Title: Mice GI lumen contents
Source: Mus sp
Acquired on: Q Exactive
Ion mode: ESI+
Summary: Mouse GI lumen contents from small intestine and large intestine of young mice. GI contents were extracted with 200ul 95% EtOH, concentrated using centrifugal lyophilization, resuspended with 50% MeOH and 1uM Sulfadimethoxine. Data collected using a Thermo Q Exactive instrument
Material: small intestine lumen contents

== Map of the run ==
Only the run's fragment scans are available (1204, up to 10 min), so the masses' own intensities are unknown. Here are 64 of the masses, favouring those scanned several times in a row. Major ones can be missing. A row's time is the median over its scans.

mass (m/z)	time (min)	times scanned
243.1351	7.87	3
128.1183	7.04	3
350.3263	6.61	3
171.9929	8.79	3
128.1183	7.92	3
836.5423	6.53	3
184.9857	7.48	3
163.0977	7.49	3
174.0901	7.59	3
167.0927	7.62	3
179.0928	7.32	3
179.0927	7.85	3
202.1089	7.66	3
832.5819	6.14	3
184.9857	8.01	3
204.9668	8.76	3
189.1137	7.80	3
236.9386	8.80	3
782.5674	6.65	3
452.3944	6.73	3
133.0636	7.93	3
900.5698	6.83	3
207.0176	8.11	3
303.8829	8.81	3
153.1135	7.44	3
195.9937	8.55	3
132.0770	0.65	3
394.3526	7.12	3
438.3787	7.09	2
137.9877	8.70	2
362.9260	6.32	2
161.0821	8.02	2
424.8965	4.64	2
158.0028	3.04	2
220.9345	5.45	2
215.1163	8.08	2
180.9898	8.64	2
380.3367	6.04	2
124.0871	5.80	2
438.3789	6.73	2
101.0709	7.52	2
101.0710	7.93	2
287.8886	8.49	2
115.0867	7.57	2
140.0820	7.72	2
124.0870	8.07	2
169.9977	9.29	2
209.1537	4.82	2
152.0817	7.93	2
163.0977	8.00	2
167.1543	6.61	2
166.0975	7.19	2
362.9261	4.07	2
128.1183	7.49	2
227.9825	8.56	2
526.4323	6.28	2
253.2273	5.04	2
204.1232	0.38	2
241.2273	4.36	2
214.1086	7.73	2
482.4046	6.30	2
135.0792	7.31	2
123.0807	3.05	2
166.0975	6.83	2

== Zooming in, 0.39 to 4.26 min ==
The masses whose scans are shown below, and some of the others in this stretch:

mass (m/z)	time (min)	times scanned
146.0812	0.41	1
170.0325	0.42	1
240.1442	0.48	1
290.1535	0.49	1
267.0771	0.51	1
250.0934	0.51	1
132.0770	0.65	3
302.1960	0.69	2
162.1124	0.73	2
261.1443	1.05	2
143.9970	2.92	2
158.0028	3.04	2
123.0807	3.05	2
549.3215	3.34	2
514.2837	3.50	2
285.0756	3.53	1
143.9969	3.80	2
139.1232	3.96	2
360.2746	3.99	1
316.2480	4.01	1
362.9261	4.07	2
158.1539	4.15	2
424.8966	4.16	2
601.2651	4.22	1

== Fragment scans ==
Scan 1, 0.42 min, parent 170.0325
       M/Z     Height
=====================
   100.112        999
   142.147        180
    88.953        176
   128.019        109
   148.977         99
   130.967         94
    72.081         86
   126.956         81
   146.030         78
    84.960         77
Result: The ion is C4H9KN3O2+. This ion alone may not settle the call. Much of the strong signal is not assigned to this ion.

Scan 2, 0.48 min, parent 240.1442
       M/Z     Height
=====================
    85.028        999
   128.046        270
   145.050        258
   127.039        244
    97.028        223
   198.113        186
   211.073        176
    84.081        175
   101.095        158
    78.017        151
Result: [M+NH4]+ of C9H18O6; a weak lead is 2-(hydroxymethyl)-6-propan-2-yloxyoxane-3,4,5-triol, CC(C)OC1OC(CO)C(O)C(O)C1O or something close to it.
Assigned peaks: 145.050 C6H9O4+ | 127.039 C6H7O3+ | 101.095 C6H13O+ | 97.028 C5H5O2+ | 85.028 C4H5O2+

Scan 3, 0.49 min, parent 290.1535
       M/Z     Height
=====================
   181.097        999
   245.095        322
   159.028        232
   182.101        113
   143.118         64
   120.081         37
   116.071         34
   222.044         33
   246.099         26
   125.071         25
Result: Tentative composition C12H24N3O3S+.
Assigned peaks: 245.095 C10H17N2O3S+ (loss of C2H7N) | 181.097 C9H13N2O2+ | 143.118 C7H15N2O+

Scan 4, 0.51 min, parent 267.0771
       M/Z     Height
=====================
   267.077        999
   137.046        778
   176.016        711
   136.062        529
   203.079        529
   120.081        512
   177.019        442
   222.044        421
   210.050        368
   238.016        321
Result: Tentative composition C10H16N2NaO3S+. This ion alone may not settle the call.

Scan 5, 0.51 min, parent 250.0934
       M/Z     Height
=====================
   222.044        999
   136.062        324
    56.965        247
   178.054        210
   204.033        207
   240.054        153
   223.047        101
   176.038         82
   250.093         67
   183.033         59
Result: Tentative composition C10H12N5O3+. This ion alone may not settle the call. Much of the strong signal is not assigned to this ion.

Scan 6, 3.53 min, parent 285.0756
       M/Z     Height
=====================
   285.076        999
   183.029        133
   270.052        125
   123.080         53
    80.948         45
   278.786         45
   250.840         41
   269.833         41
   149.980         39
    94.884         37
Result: The ion is C16H13O5+.

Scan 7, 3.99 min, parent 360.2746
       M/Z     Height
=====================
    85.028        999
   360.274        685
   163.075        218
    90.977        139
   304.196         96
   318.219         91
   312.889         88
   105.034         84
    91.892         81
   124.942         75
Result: The ion is C19H38NO5+. Likely class: Fatty Acyls. A better scan would help confirm this.
Assigned peaks: 360.274 C19H38NO5+ (precursor) | 163.075 C10H11O2+ | 105.034 C7H5O+ | 85.028 C4H5O2+

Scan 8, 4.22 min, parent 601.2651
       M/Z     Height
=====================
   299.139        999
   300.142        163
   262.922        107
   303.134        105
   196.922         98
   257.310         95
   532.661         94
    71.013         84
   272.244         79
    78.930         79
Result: Tentative composition C33H37N4O7+.
Assigned peaks: 303.134 C16H19N2O4+ | 299.139 C17H19N2O3+ | 71.013 C3H3O2+

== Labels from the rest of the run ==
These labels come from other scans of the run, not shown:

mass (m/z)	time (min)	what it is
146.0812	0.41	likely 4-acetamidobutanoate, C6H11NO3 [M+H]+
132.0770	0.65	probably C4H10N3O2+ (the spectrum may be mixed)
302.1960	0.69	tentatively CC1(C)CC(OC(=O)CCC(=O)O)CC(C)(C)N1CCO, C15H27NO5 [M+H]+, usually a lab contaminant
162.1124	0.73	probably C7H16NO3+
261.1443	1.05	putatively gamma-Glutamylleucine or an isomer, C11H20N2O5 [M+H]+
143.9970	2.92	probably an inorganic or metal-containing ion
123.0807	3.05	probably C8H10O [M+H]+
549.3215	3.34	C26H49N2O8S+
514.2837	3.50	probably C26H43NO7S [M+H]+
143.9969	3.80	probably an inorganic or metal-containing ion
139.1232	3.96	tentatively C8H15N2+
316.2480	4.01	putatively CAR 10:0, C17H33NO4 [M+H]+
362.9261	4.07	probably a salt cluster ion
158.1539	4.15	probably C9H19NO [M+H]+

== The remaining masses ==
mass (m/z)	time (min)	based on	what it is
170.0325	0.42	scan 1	probably C4H9KN3O2+ (the spectrum may be mixed)
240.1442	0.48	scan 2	tentatively 2-(hydroxymethyl)-6-propan-2-yloxyoxane-3,4,5-triol or an isomer, C9H18O6 [M+NH4]+
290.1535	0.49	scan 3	tentatively C12H24N3O3S+
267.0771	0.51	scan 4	tentatively C10H16N2NaO3S+
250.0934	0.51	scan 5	tentatively C10H12N5O3+ (the spectrum may be mixed)
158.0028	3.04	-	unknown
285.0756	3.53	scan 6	probably C16H13O5+
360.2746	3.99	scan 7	probably C19H38NO5+
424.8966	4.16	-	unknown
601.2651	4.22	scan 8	tentatively C33H37N4O7+